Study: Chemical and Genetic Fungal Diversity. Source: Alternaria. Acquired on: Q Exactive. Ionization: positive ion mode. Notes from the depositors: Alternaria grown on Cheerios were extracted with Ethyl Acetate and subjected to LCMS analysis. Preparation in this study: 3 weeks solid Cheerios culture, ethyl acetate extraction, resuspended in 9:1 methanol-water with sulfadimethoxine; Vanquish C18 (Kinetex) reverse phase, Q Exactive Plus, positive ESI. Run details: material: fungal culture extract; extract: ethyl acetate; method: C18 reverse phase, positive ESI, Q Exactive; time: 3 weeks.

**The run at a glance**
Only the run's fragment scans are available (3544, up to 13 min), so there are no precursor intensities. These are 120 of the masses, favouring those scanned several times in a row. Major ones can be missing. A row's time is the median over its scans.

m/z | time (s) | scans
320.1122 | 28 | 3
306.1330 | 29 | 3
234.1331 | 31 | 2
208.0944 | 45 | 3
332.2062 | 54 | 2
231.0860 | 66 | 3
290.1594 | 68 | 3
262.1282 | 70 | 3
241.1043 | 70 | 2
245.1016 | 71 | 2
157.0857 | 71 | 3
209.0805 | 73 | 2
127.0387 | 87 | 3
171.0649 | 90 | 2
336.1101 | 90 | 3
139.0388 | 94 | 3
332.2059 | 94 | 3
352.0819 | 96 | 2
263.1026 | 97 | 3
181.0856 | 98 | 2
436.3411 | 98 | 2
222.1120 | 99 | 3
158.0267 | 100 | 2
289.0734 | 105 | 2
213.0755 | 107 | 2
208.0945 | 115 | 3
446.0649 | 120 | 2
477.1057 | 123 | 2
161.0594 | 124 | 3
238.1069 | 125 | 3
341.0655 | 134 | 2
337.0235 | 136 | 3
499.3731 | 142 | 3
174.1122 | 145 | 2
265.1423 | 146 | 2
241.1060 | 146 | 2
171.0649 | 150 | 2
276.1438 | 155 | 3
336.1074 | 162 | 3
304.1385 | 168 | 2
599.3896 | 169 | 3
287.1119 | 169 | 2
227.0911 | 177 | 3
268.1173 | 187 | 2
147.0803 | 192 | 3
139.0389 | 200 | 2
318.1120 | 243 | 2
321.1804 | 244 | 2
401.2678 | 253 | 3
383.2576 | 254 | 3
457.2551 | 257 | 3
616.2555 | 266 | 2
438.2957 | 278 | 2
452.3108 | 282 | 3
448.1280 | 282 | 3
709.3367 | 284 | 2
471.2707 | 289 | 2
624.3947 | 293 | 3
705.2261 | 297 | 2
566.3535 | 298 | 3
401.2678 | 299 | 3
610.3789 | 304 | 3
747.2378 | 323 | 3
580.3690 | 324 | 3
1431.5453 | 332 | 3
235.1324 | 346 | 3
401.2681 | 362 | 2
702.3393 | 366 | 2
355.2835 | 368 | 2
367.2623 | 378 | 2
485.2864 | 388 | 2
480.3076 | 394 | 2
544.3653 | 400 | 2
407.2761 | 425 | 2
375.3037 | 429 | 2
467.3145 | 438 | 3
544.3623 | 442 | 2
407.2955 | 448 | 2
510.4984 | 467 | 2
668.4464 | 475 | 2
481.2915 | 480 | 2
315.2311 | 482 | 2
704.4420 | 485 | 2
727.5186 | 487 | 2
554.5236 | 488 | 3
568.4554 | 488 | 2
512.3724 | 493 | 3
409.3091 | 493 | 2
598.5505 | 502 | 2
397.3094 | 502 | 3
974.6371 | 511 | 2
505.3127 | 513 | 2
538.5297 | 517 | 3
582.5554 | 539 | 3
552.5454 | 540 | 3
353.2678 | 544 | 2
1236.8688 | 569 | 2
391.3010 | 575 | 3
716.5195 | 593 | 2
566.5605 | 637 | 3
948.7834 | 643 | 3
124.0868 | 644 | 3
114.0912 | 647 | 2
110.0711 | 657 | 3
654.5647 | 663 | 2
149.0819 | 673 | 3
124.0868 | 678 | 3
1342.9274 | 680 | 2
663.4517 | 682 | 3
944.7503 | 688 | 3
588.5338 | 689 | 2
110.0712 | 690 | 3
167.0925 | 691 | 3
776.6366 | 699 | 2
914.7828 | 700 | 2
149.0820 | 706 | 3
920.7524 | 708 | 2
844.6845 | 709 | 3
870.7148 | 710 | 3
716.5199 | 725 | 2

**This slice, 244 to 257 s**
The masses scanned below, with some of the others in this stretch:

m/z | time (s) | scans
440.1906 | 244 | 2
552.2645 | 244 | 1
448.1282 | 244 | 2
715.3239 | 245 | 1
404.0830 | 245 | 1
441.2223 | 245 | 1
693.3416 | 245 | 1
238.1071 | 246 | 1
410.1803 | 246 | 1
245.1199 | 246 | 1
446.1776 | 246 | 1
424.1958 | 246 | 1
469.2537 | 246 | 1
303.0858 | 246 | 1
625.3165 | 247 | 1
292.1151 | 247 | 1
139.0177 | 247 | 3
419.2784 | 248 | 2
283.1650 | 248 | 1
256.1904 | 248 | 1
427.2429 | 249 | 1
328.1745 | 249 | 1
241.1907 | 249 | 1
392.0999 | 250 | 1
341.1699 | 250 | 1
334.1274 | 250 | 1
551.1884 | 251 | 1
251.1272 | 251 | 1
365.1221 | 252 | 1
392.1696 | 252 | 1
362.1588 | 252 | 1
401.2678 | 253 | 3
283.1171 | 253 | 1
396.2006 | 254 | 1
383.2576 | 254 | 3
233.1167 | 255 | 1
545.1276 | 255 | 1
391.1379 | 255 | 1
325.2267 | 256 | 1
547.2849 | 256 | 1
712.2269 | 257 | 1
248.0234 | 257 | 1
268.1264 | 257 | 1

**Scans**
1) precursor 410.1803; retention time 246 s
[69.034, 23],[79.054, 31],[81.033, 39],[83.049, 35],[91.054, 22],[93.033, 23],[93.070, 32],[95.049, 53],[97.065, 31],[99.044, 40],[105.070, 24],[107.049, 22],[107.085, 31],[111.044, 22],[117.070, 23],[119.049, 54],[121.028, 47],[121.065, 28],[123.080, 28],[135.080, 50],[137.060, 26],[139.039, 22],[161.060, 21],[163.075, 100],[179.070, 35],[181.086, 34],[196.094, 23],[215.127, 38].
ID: C20H28NO8+; most likely C20H24O8 as [M+NH4]+. No structure assigned.
Ranked candidates for C20H24O8 [M+NH4]+: Vermiculine, CC(=O)CC1CCC(=O)C=CC(=O)OC(CC(C)=O)CCC(=O)C=CC(=O)O1: 28%; Vermiculinic acid, CC(=O)C=CCCC(=O)C=CC(=O)OC(CCC(=O)C=CC(=O)O)CC(C)=O: 9%; other: 63%
Peak formulas, by exact mass: 215.127 C11H19O4+; 181.086 C10H13O3+; 179.070 C10H11O3+; 163.075 C10H11O2+; 161.060 C10H9O2+; 139.039 C7H7O3+; 137.060 C8H9O2+; 135.080 C9H11O+; 123.080 C8H11O+; 121.065 C8H9O+; 121.028 C7H5O2+; 119.049 C8H7O+; 117.070 C9H9+; 111.044 C6H7O2+; 107.085 C8H11+; 107.049 C7H7O+; 105.070 C8H9+; 99.044 C5H7O2+; 97.065 C6H9O+; 95.049 C6H7O+; 93.070 C7H9+; 93.033 C6H5O+; 91.054 C7H7+; 83.049 C5H7O+; 81.033 C5H5O+; 79.054 C6H7+; 69.034 C4H5O+

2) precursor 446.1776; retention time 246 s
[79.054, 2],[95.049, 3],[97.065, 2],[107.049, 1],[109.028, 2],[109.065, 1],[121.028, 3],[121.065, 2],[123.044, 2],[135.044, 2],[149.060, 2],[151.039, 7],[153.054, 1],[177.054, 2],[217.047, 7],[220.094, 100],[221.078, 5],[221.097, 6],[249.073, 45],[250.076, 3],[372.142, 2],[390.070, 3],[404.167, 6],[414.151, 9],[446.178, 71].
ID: Ion formula probably C21H29NNaO8+. Another ion of the same compound would help confirm this.
Peak formulas, by exact mass: 446.178 precursor; 414.151 C20H25NNaO7+ (CH4O lost); 404.167 C19H27NNaO7+ (C2H2O lost); 249.073 C11H14NaO5+; 221.078 C10H14NaO4+; 220.094 C10H15NNaO3+; 217.047 C10H10NaO4+; 151.039 C8H7O3+

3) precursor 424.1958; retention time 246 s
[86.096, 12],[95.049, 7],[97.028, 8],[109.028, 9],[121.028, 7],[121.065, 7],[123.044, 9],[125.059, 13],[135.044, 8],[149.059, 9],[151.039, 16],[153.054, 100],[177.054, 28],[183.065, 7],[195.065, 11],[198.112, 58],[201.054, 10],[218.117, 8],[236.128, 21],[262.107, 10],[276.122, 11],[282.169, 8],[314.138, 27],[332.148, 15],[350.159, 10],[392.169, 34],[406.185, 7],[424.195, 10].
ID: The ion is C21H30NO8+.
Peak formulas, by exact mass: 424.195 precursor; 406.185 C21H28NO7+ (H2O lost); 392.169 C20H26NO7+ (CH4O lost); 350.159 C18H24NO6+ (C3H6O2 lost); 332.148 C18H22NO5+ (C3H8O3 lost); 314.138 C18H20NO4+; 282.169 C15H24NO4+; 276.122 C15H18NO4+; 262.107 C14H16NO4+; 236.128 C13H18NO3+; 218.117 C13H16NO2+; 201.054 C12H9O3+; 198.112 C10H16NO3+; 195.065 C10H11O4+; 183.065 C9H11O4+; 177.054 C10H9O3+; 153.054 C8H9O3+; 151.039 C8H7O3+; 149.059 C9H9O2+; 135.044 C8H7O2+; 125.059 C7H9O2+; 123.044 C7H7O2+; 121.065 C8H9O+; 121.028 C7H5O2+; 109.028 C6H5O2+; 97.028 C5H5O2+; 95.049 C6H7O+; 86.096 C5H12N+

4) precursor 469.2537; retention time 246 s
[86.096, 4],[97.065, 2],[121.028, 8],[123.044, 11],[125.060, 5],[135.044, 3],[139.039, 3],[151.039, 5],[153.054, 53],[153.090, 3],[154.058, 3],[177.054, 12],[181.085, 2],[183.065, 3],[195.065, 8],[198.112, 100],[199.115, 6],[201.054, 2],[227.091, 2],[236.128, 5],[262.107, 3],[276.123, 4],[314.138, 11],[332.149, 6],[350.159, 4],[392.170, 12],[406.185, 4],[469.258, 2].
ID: Small ions: 153.054 C8H9O3+, 123.044 C7H7O2+. Tentative formulas, best first: C23H37N2O8+, score 0.43.

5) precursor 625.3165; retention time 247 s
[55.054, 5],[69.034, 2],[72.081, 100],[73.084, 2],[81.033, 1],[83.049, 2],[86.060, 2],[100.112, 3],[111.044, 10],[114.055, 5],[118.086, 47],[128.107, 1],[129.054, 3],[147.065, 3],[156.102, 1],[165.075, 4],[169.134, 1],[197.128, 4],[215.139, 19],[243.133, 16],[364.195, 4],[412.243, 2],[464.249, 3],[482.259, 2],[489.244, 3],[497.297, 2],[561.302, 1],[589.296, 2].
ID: Small ions: 118.086 C5H12NO2+, 111.044 C6H7O2+, 72.081 C4H10N+, 55.054 C4H7+. Tentative formulas, best first: C27H49N2O14+, score 0.26.

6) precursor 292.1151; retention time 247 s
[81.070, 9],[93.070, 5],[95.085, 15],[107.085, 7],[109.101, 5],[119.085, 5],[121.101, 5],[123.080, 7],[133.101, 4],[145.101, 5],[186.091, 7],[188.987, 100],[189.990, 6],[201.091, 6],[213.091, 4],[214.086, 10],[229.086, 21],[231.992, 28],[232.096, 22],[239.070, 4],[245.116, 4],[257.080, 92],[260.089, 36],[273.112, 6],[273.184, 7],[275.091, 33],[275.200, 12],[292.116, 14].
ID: Ion formula probably C13H19NNaO5+. This scan alone may not settle the call.

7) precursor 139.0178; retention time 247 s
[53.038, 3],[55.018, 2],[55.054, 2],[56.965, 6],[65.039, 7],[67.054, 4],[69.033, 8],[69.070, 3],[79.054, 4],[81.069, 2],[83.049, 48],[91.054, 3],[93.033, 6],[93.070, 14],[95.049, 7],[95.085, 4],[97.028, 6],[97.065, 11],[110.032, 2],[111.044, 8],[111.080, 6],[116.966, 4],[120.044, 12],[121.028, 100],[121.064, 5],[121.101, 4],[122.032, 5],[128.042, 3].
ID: Probably not a sample metabolite as such: calcium adduct ion, CaC4H7N2O+. This scan alone may not settle the call.

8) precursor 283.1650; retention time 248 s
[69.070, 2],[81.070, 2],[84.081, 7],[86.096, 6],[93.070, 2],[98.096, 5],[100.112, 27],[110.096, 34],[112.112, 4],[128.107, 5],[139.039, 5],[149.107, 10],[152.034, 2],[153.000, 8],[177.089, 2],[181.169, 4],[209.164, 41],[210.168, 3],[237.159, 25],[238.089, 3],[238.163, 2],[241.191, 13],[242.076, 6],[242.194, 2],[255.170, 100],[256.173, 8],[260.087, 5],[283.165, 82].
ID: C14H23N2O4+; most likely C14H22N2O4 as [M+H]+. No structure assigned. This scan alone may not settle the call.
Peak formulas, by exact mass: 283.165 precursor; 255.170 C13H23N2O3+ (CO lost); 237.159 C13H21N2O2+ (CH2O2 lost); 209.164 C12H21N2O+ (C2H2O3 lost); 181.169 C11H21N2+; 149.107 C9H13N2+; 139.039 C7H7O3+; 128.107 C7H14NO+; 110.096 C7H12N+; 100.112 C6H14N+; 98.096 C6H12N+; 86.096 C5H12N+; 84.081 C5H10N+

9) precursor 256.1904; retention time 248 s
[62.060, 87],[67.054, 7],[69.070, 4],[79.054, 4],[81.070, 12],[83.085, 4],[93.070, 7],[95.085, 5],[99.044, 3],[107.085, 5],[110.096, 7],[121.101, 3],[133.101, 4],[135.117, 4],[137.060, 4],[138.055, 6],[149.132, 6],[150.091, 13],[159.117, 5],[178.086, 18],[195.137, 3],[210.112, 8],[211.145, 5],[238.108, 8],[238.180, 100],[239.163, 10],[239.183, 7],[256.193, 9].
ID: A weak lead: NAE 12:2;O, C14H25NO3, [M+H]+.
Peak formulas, by exact mass: 256.193 precursor; 239.163 C14H23O3+ (NH3 lost); 238.180 C14H24NO2+ (H2O lost); 159.117 C12H15+; 149.132 C11H17+; 138.055 C7H8NO2+; 137.060 C8H9O2+; 135.117 C10H15+; 110.096 C7H12N+; 107.085 C8H11+; 95.085 C7H11+; 93.070 C7H9+; 81.070 C6H9+; 67.054 C5H7+; 62.060 C2H8NO+

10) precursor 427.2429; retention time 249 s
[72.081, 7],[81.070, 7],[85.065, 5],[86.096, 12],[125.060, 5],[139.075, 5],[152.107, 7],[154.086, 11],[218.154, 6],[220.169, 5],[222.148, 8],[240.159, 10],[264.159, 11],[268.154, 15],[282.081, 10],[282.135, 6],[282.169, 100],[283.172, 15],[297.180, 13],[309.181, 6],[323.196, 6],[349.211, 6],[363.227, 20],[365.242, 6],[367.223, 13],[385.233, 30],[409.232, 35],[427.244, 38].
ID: C21H35N2O7+; most likely C21H34N2O7 as [M+H]+. No structure assigned. Class: Carboxylic acids and derivatives.
Peak formulas, by exact mass: 427.244 precursor; 409.232 C21H33N2O6+ (H2O lost); 385.233 C19H33N2O6+ (C2H2O lost); 367.223 C19H31N2O5+ (C2H4O2 lost); 365.242 C20H33N2O4+ (CH2O3 lost); 363.227 C20H31N2O4+ (CH2O2 + H2O lost); 349.211 C19H29N2O4+ (C2H6O3 lost); 323.196 C17H27N2O4+; 309.181 C16H25N2O4+; 297.180 C15H25N2O4+; 282.169 C15H24NO4+; 268.154 C14H22NO4+; 264.159 C15H22NO3+; 240.159 C13H22NO3+; 222.148 C13H20NO2+; 220.169 C14H22NO+; 218.154 C14H20NO+; 154.086 C8H12NO2+; 152.107 C9H14NO+; 139.075 C8H11O2+; 125.060 C7H9O2+; 86.096 C5H12N+; 85.065 C5H9O+; 81.070 C6H9+; 72.081 C4H10N+

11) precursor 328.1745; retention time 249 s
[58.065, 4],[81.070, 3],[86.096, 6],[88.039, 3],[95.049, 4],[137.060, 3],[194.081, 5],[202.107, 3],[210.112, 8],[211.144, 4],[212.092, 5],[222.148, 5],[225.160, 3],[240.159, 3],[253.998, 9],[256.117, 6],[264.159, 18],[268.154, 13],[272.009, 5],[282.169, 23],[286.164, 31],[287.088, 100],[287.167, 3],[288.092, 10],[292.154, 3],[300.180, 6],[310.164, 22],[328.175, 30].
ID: Ion formula probably C16H26NO6+.
Peak formulas, by exact mass: 328.175 precursor; 310.164 C16H24NO5+ (H2O lost); 300.180 C15H26NO5+ (CO lost); 286.164 C14H24NO5+ (C2H2O lost); 282.169 C15H24NO4+ (CH2O2 lost); 268.154 C14H22NO4+ (C2H4O2 lost); 264.159 C15H22NO3+ (CH2O2 + H2O lost); 256.117 C12H18NO5+ (C4H8O lost); 222.148 C13H20NO2+; 212.092 C10H14NO4+; 210.112 C11H16NO3+; 194.081 C10H12NO3+; 86.096 C5H12N+

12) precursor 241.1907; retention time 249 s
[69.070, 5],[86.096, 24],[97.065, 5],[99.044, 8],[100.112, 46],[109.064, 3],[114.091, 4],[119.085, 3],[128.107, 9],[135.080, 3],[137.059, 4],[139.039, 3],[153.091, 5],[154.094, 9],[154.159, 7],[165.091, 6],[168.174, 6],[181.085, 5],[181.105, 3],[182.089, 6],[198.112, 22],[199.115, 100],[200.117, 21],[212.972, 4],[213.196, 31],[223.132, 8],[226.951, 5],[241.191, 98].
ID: C13H25N2O2+; most likely C13H24N2O2 as [M+H]+. No structure assigned.

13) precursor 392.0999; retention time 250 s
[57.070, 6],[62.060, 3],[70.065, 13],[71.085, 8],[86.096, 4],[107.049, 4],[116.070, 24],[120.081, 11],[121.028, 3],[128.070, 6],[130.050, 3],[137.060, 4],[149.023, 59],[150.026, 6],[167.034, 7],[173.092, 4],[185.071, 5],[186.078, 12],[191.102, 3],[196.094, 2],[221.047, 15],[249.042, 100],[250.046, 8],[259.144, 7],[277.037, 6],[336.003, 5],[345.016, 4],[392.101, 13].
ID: Ion formula probably C18H19ClN3O5+.
Peak formulas, by exact mass: 392.101 precursor; 277.037 C13H10ClN2O3+; 259.144 C15H19N2O2+; 249.042 C12H10ClN2O2+; 221.047 C11H10ClN2O+; 186.078 C8H13ClN3+; 185.071 C11H9N2O+; 167.034 C8H7O4+; 149.023 C8H5O3+; 128.070 C6H10NO2+; 120.081 C8H10N+; 116.070 C5H10NO2+; 71.085 C5H11+; 70.065 C4H8N+; 57.070 C4H9+

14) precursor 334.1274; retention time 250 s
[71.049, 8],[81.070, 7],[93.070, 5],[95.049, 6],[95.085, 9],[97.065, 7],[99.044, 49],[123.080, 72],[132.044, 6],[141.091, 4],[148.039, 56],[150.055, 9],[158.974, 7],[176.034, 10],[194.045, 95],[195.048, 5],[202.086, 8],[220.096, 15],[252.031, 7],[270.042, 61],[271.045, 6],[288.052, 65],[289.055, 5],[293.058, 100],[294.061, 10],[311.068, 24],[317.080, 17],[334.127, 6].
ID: The ion is C17H20NO6+.
Peak formulas, by exact mass: 334.127 precursor; 220.096 C12H14NO3+; 202.086 C12H12NO2+; 194.045 C9H8NO4+; 176.034 C9H6NO3+; 150.055 C8H8NO2+; 148.039 C8H6NO2+; 141.091 C8H13O2+; 132.044 C8H6NO+; 123.080 C8H11O+; 99.044 C5H7O2+; 97.065 C6H9O+; 95.085 C7H11+; 95.049 C6H7O+; 93.070 C7H9+; 81.070 C6H9+; 71.049 C4H7O+

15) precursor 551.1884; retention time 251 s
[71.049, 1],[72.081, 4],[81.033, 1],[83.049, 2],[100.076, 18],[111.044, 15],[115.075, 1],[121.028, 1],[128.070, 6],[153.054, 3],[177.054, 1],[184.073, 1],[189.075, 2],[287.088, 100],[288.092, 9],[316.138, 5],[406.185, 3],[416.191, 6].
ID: Small ions: 128.070 C6H10NO2+, 111.044 C6H7O2+, 100.076 C5H10NO+. Tentative formulas, best first: C22H35N2O12S+, score 0.28.

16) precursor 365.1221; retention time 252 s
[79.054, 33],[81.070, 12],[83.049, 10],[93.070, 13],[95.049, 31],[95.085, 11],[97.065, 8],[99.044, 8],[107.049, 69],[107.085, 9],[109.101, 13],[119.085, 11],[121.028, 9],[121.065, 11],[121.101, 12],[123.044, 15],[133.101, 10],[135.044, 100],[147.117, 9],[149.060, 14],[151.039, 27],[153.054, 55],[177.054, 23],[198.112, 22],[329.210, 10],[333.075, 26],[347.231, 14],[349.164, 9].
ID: Ion formula probably C18H21O8+.
Peak formulas, by exact mass: 177.054 C10H9O3+; 153.054 C8H9O3+; 151.039 C8H7O3+; 149.060 C9H9O2+; 147.117 C11H15+; 135.044 C8H7O2+; 133.101 C10H13+; 123.044 C7H7O2+; 121.065 C8H9O+; 121.028 C7H5O2+; 119.085 C9H11+; 109.101 C8H13+; 107.085 C8H11+; 107.049 C7H7O+; 99.044 C5H7O2+; 97.065 C6H9O+; 95.085 C7H11+; 95.049 C6H7O+; 93.070 C7H9+; 83.049 C5H7O+; 81.070 C6H9+; 79.054 C6H7+

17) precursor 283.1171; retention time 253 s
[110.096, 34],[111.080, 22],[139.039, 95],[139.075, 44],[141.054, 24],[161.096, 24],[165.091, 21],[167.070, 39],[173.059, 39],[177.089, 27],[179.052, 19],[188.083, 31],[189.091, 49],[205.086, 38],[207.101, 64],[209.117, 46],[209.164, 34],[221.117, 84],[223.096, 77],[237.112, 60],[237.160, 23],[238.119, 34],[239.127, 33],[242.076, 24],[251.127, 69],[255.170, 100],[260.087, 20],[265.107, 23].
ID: C14H19O6+; most likely C14H18O6 as [M+H]+. No structure assigned.
Peak formulas, by exact mass: 265.107 C14H17O5+ (H2O lost); 239.127 C13H19O4+ (CO2 lost); 238.119 C13H18O4+•; 237.112 C13H17O4+ (CH2O2 lost); 223.096 C12H15O4+ (C2H4O2 lost); 221.117 C13H17O3+ (CH2O3 lost); 209.117 C12H17O3+ (C2H2O3 lost); 207.101 C12H15O3+ (C2H4O3 lost); 205.086 C12H13O3+ (C2H6O3 lost); 189.091 C12H13O2+ (C2H6O4 lost); 188.083 C12H12O2+•; 173.059 C11H9O2+; 167.070 C9H11O3+; 165.091 C10H13O2+; 161.096 C11H13O+; 141.054 C7H9O3+; 139.075 C8H11O2+; 139.039 C7H7O3+; 111.080 C7H11O+

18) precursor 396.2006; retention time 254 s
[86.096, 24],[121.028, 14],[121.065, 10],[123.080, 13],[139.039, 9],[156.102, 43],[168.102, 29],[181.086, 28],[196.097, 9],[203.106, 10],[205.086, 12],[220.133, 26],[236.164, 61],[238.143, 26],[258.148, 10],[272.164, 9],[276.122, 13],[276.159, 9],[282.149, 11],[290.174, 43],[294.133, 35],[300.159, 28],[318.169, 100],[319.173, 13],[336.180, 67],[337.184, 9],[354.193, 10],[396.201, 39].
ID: The ion is C20H30NO7+.
Peak formulas, by exact mass: 396.201 precursor; 336.180 C18H26NO5+ (C2H4O2 lost); 318.169 C18H24NO4+ (C2H6O3 lost); 300.159 C18H22NO3+; 294.133 C15H20NO5+; 290.174 C17H24NO3+; 282.149 C18H20NO2+; 276.159 C16H22NO3+; 276.122 C15H18NO4+; 272.164 C17H22NO2+; 258.148 C16H20NO2+; 238.143 C13H20NO3+; 236.164 C14H22NO2+; 220.133 C13H18NO2+; 205.086 C12H13O3+; 203.106 C13H15O2+; 196.097 C10H14NO3+; 181.086 C10H13O3+; 168.102 C9H14NO2+; 156.102 C8H14NO2+; 139.039 C7H7O3+; 123.080 C8H11O+; 121.065 C8H9O+; 121.028 C7H5O2+; 86.096 C5H12N+

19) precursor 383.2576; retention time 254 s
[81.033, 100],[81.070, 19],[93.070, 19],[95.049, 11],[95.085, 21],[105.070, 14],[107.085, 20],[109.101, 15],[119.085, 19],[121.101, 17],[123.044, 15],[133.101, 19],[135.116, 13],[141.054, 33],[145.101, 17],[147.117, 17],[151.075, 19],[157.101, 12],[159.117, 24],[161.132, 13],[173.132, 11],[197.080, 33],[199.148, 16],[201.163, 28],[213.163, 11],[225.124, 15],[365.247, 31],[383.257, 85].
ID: Ion formula probably C25H35O3+.
Peak formulas, by exact mass: 383.257 precursor; 365.247 C25H33O2+ (H2O lost); 213.163 C16H21+; 201.163 C15H21+; 199.148 C15H19+; 173.132 C13H17+; 161.132 C12H17+; 159.117 C12H15+; 157.101 C12H13+; 151.075 C9H11O2+; 147.117 C11H15+; 145.101 C11H13+; 141.054 C7H9O3+; 135.116 C10H15+; 133.101 C10H13+; 123.044 C7H7O2+; 119.085 C9H11+; 109.101 C8H13+; 107.085 C8H11+; 105.070 C8H9+; 95.085 C7H11+; 95.049 C6H7O+; 93.070 C7H9+; 81.070 C6H9+; 81.033 C5H5O+

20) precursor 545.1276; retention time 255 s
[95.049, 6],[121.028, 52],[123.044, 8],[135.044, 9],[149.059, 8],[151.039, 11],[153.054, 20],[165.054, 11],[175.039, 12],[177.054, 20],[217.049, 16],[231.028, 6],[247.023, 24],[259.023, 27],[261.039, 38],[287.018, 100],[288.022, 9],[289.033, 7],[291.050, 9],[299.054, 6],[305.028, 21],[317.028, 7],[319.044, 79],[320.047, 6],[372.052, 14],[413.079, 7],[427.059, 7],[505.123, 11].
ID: Ion formula probably C26H25O13+.
Peak formulas, by exact mass: 319.044 C15H11O8+; 317.028 C15H9O8+; 305.028 C14H9O8+; 299.054 C16H11O6+; 291.050 C14H11O7+; 289.033 C14H9O7+; 261.039 C13H9O6+; 259.023 C13H7O6+; 247.023 C12H7O6+; 231.028 C12H7O5+; 217.049 C12H9O4+; 177.054 C10H9O3+; 175.039 C10H7O3+; 165.054 C9H9O3+; 153.054 C8H9O3+; 151.039 C8H7O3+; 149.059 C9H9O2+; 135.044 C8H7O2+; 123.044 C7H7O2+; 121.028 C7H5O2+; 95.049 C6H7O+

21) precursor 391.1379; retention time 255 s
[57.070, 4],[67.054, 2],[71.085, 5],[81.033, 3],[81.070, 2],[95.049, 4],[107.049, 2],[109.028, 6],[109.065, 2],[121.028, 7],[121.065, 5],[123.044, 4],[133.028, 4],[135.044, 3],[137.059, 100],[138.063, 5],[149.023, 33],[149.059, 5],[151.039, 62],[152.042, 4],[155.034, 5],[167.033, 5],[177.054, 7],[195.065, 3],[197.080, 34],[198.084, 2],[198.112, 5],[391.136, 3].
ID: The ion is C20H23O8+.
Peak formulas, by exact mass: 391.136 precursor; 197.080 C10H13O4+; 177.054 C10H9O3+; 167.033 C8H7O4+; 155.034 C7H7O4+; 151.039 C8H7O3+; 149.059 C9H9O2+; 149.023 C8H5O3+; 137.059 C8H9O2+; 123.044 C7H7O2+; 121.065 C8H9O+; 121.028 C7H5O2+; 109.028 C6H5O2+; 95.049 C6H7O+; 71.085 C5H11+

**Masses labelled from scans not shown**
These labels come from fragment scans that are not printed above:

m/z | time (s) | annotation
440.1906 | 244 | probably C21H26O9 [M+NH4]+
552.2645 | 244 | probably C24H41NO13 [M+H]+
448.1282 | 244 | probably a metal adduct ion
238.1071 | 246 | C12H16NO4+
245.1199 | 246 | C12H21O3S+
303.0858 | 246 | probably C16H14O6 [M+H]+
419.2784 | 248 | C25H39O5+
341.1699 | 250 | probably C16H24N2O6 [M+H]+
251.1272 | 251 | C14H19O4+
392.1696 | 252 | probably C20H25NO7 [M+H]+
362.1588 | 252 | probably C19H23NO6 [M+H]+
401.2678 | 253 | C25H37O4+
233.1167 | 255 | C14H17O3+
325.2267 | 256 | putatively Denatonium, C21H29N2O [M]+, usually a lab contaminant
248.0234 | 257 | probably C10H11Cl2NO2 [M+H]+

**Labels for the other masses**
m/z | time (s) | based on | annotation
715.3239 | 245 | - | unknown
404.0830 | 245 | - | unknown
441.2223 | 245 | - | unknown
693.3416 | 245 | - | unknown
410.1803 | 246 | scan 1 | probably C20H24O8 [M+NH4]+
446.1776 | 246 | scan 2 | tentatively C21H29NNaO8+
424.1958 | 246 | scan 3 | C21H30NO8+
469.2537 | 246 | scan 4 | unknown
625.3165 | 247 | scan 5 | unknown
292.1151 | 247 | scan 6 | tentatively C13H19NNaO5+
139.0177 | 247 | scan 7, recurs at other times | probably a calcium adduct ion (perhaps background, or a peak's tail)
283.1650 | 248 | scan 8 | probably C14H22N2O4 [M+H]+
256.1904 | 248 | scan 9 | tentatively NAE 12:2;O, C14H25NO3 [M+H]+
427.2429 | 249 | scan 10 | probably C21H34N2O7 [M+H]+
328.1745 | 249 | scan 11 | tentatively C16H26NO6+
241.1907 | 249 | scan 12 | probably C13H24N2O2 [M+H]+
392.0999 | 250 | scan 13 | tentatively C18H19ClN3O5+
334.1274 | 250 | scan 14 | C17H20NO6+
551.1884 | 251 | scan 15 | unknown
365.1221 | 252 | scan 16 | tentatively C18H21O8+
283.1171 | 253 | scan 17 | probably C14H18O6 [M+H]+
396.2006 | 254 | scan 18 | C20H30NO7+
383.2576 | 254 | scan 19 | tentatively C25H35O3+
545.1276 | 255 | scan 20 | tentatively C26H25O13+
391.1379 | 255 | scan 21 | C20H23O8+
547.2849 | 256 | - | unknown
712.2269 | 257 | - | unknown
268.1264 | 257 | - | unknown